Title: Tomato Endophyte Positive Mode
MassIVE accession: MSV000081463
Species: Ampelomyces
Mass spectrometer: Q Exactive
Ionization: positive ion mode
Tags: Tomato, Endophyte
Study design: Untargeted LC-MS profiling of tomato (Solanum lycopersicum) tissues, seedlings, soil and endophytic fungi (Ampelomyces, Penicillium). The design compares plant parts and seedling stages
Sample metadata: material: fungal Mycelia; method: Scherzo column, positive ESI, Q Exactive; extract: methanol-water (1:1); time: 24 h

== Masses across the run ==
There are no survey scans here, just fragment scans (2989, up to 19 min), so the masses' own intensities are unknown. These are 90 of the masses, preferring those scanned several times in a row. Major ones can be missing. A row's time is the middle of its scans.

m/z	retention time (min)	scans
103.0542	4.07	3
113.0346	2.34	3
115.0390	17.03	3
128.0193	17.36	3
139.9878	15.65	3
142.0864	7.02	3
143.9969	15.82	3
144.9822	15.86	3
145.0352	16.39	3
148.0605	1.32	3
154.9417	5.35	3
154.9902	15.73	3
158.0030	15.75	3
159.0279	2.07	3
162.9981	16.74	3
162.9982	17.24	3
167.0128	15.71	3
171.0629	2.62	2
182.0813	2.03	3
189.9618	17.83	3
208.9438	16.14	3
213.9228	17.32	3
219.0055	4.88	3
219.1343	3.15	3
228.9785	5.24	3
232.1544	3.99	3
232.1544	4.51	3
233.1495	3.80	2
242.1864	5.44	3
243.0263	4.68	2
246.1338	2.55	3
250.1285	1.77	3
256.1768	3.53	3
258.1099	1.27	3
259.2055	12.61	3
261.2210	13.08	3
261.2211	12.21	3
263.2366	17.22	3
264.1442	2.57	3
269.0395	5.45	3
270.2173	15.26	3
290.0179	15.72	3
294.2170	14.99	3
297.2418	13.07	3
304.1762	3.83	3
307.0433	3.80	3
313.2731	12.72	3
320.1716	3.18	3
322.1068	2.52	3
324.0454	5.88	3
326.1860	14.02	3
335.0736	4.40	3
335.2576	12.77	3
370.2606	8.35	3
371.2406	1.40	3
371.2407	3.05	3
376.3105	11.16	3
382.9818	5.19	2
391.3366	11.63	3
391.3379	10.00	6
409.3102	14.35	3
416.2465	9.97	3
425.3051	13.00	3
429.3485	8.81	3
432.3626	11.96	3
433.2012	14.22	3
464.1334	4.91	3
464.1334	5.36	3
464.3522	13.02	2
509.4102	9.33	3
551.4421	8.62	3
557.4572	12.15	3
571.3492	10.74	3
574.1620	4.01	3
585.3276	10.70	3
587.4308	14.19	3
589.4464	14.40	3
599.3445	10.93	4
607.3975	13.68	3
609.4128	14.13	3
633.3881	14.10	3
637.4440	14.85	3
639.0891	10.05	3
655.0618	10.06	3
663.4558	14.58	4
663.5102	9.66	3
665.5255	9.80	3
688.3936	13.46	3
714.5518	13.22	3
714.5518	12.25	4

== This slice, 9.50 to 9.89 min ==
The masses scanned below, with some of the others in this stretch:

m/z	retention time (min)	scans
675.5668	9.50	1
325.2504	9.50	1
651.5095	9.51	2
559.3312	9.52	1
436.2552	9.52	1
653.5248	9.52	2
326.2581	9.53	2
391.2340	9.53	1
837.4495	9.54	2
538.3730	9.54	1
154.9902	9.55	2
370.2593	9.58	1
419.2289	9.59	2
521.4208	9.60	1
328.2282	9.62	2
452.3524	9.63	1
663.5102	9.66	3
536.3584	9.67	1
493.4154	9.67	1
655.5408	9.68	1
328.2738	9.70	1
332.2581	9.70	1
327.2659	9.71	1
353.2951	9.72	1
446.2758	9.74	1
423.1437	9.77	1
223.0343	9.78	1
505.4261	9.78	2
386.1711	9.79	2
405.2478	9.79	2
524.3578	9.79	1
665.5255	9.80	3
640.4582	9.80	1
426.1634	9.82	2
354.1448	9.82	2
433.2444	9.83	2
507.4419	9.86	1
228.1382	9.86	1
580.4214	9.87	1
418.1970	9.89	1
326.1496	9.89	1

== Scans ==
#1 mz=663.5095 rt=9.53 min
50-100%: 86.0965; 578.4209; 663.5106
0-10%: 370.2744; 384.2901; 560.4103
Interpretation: Small ions: 86.0965 C5H12N+. Candidate ion formulas, none certain: C42H67N2O4+ 0.46.

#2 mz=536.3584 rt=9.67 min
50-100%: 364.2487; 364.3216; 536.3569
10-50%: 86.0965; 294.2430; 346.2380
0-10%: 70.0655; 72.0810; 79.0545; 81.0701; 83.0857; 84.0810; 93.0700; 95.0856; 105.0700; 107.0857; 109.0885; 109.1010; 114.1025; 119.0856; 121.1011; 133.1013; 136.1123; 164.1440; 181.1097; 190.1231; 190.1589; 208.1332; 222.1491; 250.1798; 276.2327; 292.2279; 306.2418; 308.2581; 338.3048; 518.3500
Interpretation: Tentative composition C30H50NO7+. Estimated probability 0.80.
Peak formulas, by exact mass: 72.0810 C4H10N+ | 81.0701 C6H9+ | 83.0857 C6H11+ | 84.0810 C5H10N+ | 86.0965 C5H12N+ | 93.0700 C7H9+ | 95.0856 C7H11+ | 190.1589 C13H20N+ | 208.1332 C12H18NO2+ | 250.1798 C15H24NO2+ | 294.2430 C18H32NO2+ | 306.2418 C19H32NO2+ | 308.2581 C19H34NO2+ | 338.3048 C21H40NO2+ | 346.2380 C21H32NO3+ | 364.2487 C21H34NO4+ | 364.3216 C23H42NO2+ | 536.3569 C30H50NO7+ precursor

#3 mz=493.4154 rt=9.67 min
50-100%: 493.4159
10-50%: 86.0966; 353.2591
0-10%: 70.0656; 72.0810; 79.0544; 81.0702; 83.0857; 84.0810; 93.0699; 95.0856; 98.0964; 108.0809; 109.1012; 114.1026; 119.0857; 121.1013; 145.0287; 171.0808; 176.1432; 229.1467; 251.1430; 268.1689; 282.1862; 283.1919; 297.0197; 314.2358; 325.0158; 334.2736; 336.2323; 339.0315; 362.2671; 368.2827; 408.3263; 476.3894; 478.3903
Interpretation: Ion C33H53N2O+, likely [M+H]+ of C33H52N2O; structure open. Estimated probability 0.76.
Peak formulas, by exact mass: 70.0656 C4H8N+ | 72.0810 C4H10N+ | 79.0544 C6H7+ | 81.0702 C6H9+ | 83.0857 C6H11+ | 84.0810 C5H10N+ | 86.0966 C5H12N+ | 93.0699 C7H9+ | 95.0856 C7H11+ | 98.0964 C6H12N+ | 108.0809 C7H10N+ | 109.1012 C8H13+ | 119.0857 C9H11+ | 121.1013 C9H13+ | 171.0808 C12H11O+ | 176.1432 C12H18N+ | 251.1430 C18H19O+ | 268.1689 C18H22NO+ | 282.1862 C19H24NO+ | 283.1919 C19H25NO+• | 336.2323 C23H30NO+ | 353.2591 C23H33N2O+ | 368.2827 C24H36N2O+• | 408.3263 C28H42NO+ | 476.3894 C33H50NO+ | 493.4159 C33H53N2O+ precursor

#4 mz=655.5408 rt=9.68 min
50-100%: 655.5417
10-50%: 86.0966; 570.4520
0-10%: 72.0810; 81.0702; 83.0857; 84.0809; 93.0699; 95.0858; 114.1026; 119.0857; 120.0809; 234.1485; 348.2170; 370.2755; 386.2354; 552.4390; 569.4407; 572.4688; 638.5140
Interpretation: Tentative composition C41H71N2O4+. Estimated probability 0.54.
Peak formulas, by exact mass: 84.0809 C5H10N+ | 86.0966 C5H12N+ | 552.4390 C36H58NO3+ | 570.4520 C36H60NO4+ | 572.4688 C36H62NO4+ | 655.5417 C41H71N2O4+ precursor

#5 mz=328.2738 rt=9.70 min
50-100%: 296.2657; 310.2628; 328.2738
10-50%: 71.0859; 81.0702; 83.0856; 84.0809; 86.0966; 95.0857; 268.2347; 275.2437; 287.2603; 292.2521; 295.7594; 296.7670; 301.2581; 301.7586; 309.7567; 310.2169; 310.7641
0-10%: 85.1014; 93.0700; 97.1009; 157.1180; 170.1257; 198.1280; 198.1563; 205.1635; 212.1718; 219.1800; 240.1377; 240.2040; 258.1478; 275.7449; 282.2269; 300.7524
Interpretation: Precursor loses H2O to 310.2628, 2 H2O to 292.2521. Small ions: 97.1009 C7H13+, 95.0857 C7H11+, 93.0700 C7H9+, 86.0966 C5H12N+, 85.1014 C6H13+, 84.0809 C5H10N+, 83.0856 C6H11+, 81.0702 C6H9+, 71.0859 C5H11+.

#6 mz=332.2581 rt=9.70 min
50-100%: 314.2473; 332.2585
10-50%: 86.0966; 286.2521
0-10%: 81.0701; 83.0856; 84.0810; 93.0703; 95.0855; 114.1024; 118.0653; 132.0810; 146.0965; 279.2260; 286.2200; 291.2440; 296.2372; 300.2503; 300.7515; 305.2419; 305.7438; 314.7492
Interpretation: The ion is C21H34NO2+. Estimated probability 0.99.
Peak formulas, by exact mass: 81.0701 C6H9+ | 84.0810 C5H10N+ | 86.0966 C5H12N+ | 118.0653 C8H8N+ | 132.0810 C9H10N+ | 286.2521 C20H32N+ | 296.2372 C21H30N+ | 314.2473 C21H32NO+ | 332.2585 C21H34NO2+ precursor

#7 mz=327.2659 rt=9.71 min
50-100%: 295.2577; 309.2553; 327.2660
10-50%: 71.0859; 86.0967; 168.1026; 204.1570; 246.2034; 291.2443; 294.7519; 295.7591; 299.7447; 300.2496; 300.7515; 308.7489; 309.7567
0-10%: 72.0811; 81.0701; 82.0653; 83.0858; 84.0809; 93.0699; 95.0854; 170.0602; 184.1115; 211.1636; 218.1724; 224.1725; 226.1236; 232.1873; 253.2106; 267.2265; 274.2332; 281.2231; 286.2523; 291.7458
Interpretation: Precursor loses H2O to 309.2553, 2 H2O to 291.2443. Small ions: 168.1026 C9H14NO2+, 95.0854 C7H11+, 93.0699 C7H9+, 86.0967 C5H12N+, 84.0809 C5H10N+, 83.0858 C6H11+, 81.0701 C6H9+, 72.0811 C4H10N+, 71.0859 C5H11+.

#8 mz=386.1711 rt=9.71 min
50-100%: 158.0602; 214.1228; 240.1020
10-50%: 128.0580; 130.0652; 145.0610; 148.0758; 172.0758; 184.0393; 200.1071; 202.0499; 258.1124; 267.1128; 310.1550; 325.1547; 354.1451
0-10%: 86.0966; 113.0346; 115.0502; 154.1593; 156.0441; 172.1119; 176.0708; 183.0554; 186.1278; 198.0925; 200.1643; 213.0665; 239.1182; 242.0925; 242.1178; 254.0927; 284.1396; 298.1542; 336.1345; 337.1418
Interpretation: Ion C20H24N3O5+, likely [M+H]+ of C20H23N3O5; structure open. Estimated probability 0.85.
Peak formulas, by exact mass: 86.0966 C5H12N+ | 113.0346 C4H5N2O2+ | 115.0502 C4H7N2O2+ | 130.0652 C9H8N+ | 145.0610 C5H9N2O3+ | 148.0758 C9H10NO+ | 156.0441 C10H6NO+ | 158.0602 C10H8NO+ | 172.0758 C11H10NO+ | 172.1119 C12H14N+ | 176.0708 C10H10NO2+ | 183.0554 C11H7N2O+ | 184.0393 C11H6NO2+ | 186.1278 C13H16N+ | 200.1071 C13H14NO+ | 202.0499 C11H8NO3+ | 214.1228 C14H16NO+ | 239.1182 C15H15N2O+ | 240.1020 C15H14NO2+ | 242.0925 C13H12N3O2+ | 242.1178 C15H16NO2+ | 254.0927 C14H12N3O2+ | 258.1124 C15H16NO3+ | 267.1128 C16H15N2O2+ | 284.1396 C16H18N3O2+ | 310.1550 C18H20N3O2+ | 325.1547 C19H21N2O3+ | 336.1345 C19H18N3O3+ | 354.1451 C19H20N3O4+

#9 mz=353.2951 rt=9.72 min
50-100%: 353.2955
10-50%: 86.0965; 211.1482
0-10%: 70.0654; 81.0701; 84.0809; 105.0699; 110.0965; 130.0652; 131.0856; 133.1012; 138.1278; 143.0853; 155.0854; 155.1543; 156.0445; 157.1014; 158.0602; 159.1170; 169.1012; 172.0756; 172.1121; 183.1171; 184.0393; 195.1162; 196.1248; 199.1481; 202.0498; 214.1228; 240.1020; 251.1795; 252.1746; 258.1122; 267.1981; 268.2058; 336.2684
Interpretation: The ion is C24H37N2+. Estimated probability 0.90.
Peak formulas, by exact mass: 70.0654 C4H8N+ | 81.0701 C6H9+ | 84.0809 C5H10N+ | 86.0965 C5H12N+ | 105.0699 C8H9+ | 110.0965 C7H12N+ | 130.0652 C9H8N+ | 131.0856 C10H11+ | 133.1012 C10H13+ | 138.1278 C9H16N+ | 143.0853 C11H11+ | 155.0854 C12H11+ | 155.1543 C9H19N2+ | 157.1014 C12H13+ | 159.1170 C12H15+ | 169.1012 C13H13+ | 172.1121 C12H14N+ | 183.1171 C14H15+ | 195.1162 C15H15+ | 196.1248 C15H16+• | 199.1481 C15H19+ | 211.1482 C16H19+ | 251.1795 C19H23+ | 252.1746 C18H22N+ | 267.1981 C19H25N+• | 268.2058 C19H26N+ | 336.2684 C24H34N+ | 353.2955 C24H37N2+ precursor

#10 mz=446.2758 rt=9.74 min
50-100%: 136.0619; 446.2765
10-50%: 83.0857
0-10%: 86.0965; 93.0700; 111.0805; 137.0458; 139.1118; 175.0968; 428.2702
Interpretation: Small ions: 139.1118 C9H15O+, 136.0619 C5H6N5+, 83.0857 C6H11+. Candidate ion formulas, none certain: C23H36N5O4+ 0.12.

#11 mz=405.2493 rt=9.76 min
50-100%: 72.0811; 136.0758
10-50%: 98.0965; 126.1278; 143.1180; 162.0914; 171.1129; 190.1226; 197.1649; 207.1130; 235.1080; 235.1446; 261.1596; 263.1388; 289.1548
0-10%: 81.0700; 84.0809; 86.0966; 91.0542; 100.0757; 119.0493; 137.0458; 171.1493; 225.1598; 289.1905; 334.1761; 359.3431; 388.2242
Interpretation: Tentative composition C21H33N4O4+. Estimated probability 0.68.
Peak formulas, by exact mass: 72.0811 C4H10N+ | 86.0966 C5H12N+ | 98.0965 C6H12N+ | 119.0493 C8H7O+ | 126.1278 C8H16N+ | 136.0758 C8H10NO+ | 143.1180 C7H15N2O+ | 162.0914 C10H12NO+ | 171.1129 C8H15N2O2+ | 171.1493 C9H19N2O+ | 190.1226 C12H16NO+ | 197.1649 C11H21N2O+ | 207.1130 C11H15N2O2+ | 225.1598 C12H21N2O2+ | 235.1080 C12H15N2O3+ | 235.1446 C13H19N2O2+ | 261.1596 C15H21N2O2+ | 263.1388 C14H19N2O3+ | 289.1548 C16H21N2O3+ | 289.1905 C17H25N2O2+ | 334.1761 C17H24N3O4+

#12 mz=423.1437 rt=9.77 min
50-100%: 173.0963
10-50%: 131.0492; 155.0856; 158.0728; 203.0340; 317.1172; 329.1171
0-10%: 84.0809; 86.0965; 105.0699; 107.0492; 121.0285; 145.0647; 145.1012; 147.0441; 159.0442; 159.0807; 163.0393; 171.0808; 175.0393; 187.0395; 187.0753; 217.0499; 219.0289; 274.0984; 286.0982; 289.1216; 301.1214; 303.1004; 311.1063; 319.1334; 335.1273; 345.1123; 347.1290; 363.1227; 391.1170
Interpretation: Ion C24H23O7+, likely [M+H]+ of C24H22O7; structure open. Estimated probability 0.92.
Ranked candidates: Aspernolide E, COC(=O)C1(Cc2ccc3c(c2)C=CC(C)(C)O3)OC(=O)C(O)=C1c1ccc(O)cc1 as [M+H]+: 14% | Butyrolactone III, COC(=O)C1(Cc2ccc(O)c(CC3OC3(C)C)c2)OC(=O)C(O)=C1c1ccc(O)cc1 as [M+H-H2O]+: 4% | not listed: 82%
Peak formulas, by exact mass: 121.0285 C7H5O2+ | 131.0492 C9H7O+ | 145.1012 C11H13+ | 147.0441 C9H7O2+ | 155.0856 C12H11+ | 158.0728 C11H10O+• | 159.0442 C10H7O2+ | 159.0807 C11H11O+ | 163.0393 C9H7O3+ | 173.0963 C12H13O+ | 175.0393 C10H7O3+ | 187.0753 C12H11O2+ | 203.0340 C11H7O4+ | 289.1216 C20H17O2+ | 301.1214 C21H17O2+ | 317.1172 C21H17O3+ | 329.1171 C22H17O3+ | 335.1273 C21H19O4+ | 345.1123 C22H17O4+ | 363.1227 C22H19O5+

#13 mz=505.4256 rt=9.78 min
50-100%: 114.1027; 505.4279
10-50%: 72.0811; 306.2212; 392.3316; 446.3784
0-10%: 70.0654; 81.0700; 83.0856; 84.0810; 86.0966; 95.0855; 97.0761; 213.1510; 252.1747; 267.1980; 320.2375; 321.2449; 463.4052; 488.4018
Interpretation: Small ions: 114.1027 C5H12N3+, 97.0761 C5H9N2+, 86.0966 C5H12N+, 72.0811 C4H10N+. Candidate ion formulas, none certain: C33H53N4+ 0.30.

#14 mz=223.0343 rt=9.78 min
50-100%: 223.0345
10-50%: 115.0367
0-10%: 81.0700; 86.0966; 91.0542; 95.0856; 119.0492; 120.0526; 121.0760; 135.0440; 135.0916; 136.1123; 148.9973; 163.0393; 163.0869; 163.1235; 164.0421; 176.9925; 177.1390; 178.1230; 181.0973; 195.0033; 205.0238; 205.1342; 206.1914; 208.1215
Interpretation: Precursor loses H2O to 205.0238, C2H6O to 176.9925.

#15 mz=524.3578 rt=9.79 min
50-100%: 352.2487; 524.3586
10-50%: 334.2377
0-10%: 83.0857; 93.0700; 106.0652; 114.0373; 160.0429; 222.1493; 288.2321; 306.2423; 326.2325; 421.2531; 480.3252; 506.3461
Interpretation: Formula C29H49NO7 ([M+H]+), rings plus double bonds: 6. No structure assigned.
Peak formulas, by exact mass: 83.0857 C6H11+ | 106.0652 C7H8N+ | 306.2423 C19H32NO2+ | 334.2377 C20H32NO3+ | 352.2487 C20H34NO4+ | 506.3461 C29H48NO6+ | 524.3586 C29H50NO7+ precursor

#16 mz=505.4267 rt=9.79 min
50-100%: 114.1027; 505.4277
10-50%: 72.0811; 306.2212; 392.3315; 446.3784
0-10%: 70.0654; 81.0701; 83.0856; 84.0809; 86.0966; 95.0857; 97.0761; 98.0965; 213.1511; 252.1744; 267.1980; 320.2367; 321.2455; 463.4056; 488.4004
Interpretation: Candidate ion formulas, none certain: C33H53N4+ 0.58. Top candidate: [M+H]+ of C33H52N4. Under C33H53N4+: assigned product ions: 488.4004 C33H50N3+, 463.4056 C32H51N2+, 446.3784 C32H48N+, 392.3315 C28H42N+, 306.2212 C22H28N+, 252.1744 C18H22N+, 114.1027 C5H12N3+, 97.0761 C5H9N2+, 86.0966 C5H12N+, 72.0811 C4H10N+.

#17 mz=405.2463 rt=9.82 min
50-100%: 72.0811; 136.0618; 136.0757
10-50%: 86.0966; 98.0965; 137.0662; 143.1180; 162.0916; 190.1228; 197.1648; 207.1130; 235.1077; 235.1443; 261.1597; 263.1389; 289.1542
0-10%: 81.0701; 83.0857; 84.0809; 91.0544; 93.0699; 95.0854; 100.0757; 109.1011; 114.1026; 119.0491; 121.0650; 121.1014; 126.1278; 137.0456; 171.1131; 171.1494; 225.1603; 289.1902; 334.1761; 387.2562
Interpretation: Small ions: 171.1494 C9H19N2O+, 171.1131 C8H15N2O2+, 143.1180 C7H15N2O+, 136.0757 C8H10NO+, 136.0618 C5H6N5+, 126.1278 C8H16N+, 98.0965 C6H12N+, 86.0966 C5H12N+, 72.0811 C4H10N+. Candidate ion formulas, none certain: C16H33N6O6+ 0.34.

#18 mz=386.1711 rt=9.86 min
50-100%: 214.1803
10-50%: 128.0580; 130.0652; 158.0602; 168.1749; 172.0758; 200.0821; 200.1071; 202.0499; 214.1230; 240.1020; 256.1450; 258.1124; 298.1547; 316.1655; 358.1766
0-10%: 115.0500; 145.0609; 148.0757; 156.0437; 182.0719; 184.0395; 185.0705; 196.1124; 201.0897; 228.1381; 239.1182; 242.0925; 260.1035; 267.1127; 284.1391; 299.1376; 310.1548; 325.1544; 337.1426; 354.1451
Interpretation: Ion C20H24N3O5+, likely [M+H]+ of C20H23N3O5; structure open. Estimated probability 0.82.
Peak formulas, by exact mass: 115.0500 C4H7N2O2+ | 130.0652 C9H8N+ | 145.0609 C5H9N2O3+ | 148.0757 C9H10NO+ | 156.0437 C10H6NO+ | 158.0602 C10H8NO+ | 172.0758 C11H10NO+ | 182.0719 C11H8N3+ | 184.0395 C11H6NO2+ | 185.0705 C11H9N2O+ | 196.1124 C14H14N+ | 200.0821 C11H10N3O+ | 200.1071 C13H14NO+ | 202.0499 C11H8NO3+ | 214.1230 C14H16NO+ | 228.1381 C15H18NO+ | 239.1182 C15H15N2O+ | 240.1020 C15H14NO2+ | 242.0925 C13H12N3O2+ | 256.1450 C15H18N3O+ | 258.1124 C15H16NO3+ | 260.1035 C13H14N3O3+ | 267.1127 C16H15N2O2+ | 284.1391 C16H18N3O2+ | 298.1547 C17H20N3O2+ | 310.1548 C18H20N3O2+ | 316.1655 C17H22N3O3+ | 325.1544 C19H21N2O3+ | 354.1451 C19H20N3O4+ | 358.1766 C19H24N3O4+

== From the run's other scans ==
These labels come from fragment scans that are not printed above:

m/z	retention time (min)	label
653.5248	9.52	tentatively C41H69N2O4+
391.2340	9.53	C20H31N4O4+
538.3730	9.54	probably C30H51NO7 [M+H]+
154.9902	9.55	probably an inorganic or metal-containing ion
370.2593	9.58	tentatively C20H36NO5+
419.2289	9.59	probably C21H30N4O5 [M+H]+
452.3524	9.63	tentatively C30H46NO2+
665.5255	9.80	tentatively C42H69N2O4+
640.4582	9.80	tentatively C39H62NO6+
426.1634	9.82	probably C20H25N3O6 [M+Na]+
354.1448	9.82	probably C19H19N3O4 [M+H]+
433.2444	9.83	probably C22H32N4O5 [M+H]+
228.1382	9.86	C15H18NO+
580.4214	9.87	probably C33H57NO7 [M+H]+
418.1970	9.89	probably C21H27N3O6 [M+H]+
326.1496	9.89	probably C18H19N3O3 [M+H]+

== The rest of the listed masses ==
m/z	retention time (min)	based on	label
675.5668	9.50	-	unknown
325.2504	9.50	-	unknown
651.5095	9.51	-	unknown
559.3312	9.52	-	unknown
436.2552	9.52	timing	probably [M+NH4]+ of the molecule that gives 419.2289 (C21H30N4O5)
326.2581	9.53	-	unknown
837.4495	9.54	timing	probably [2M+H]+ of the molecule that gives 419.2289 (C21H30N4O5)
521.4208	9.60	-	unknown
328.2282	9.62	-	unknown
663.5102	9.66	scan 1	unknown
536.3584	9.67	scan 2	tentatively C30H50NO7+
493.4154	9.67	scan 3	probably C33H52N2O [M+H]+
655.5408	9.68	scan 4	tentatively C41H71N2O4+
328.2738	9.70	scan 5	unknown
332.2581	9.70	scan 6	C21H34NO2+
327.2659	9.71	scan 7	unknown
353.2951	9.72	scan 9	C24H37N2+
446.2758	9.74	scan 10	unknown
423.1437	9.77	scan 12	probably C24H22O7 [M+H]+
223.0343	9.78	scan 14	unknown
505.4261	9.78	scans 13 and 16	unknown
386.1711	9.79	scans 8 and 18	probably C20H23N3O5 [M+H]+
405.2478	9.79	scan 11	tentatively C21H33N4O4+
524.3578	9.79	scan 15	probably C29H49NO7 [M+H]+
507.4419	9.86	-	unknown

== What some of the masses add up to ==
- At 9.59 min, 3 masses probably come from one molecule, C21H30N4O5: 419.2289 [M+H]+, 436.2552 [M+NH4]+ and 837.4495 [2M+H]+.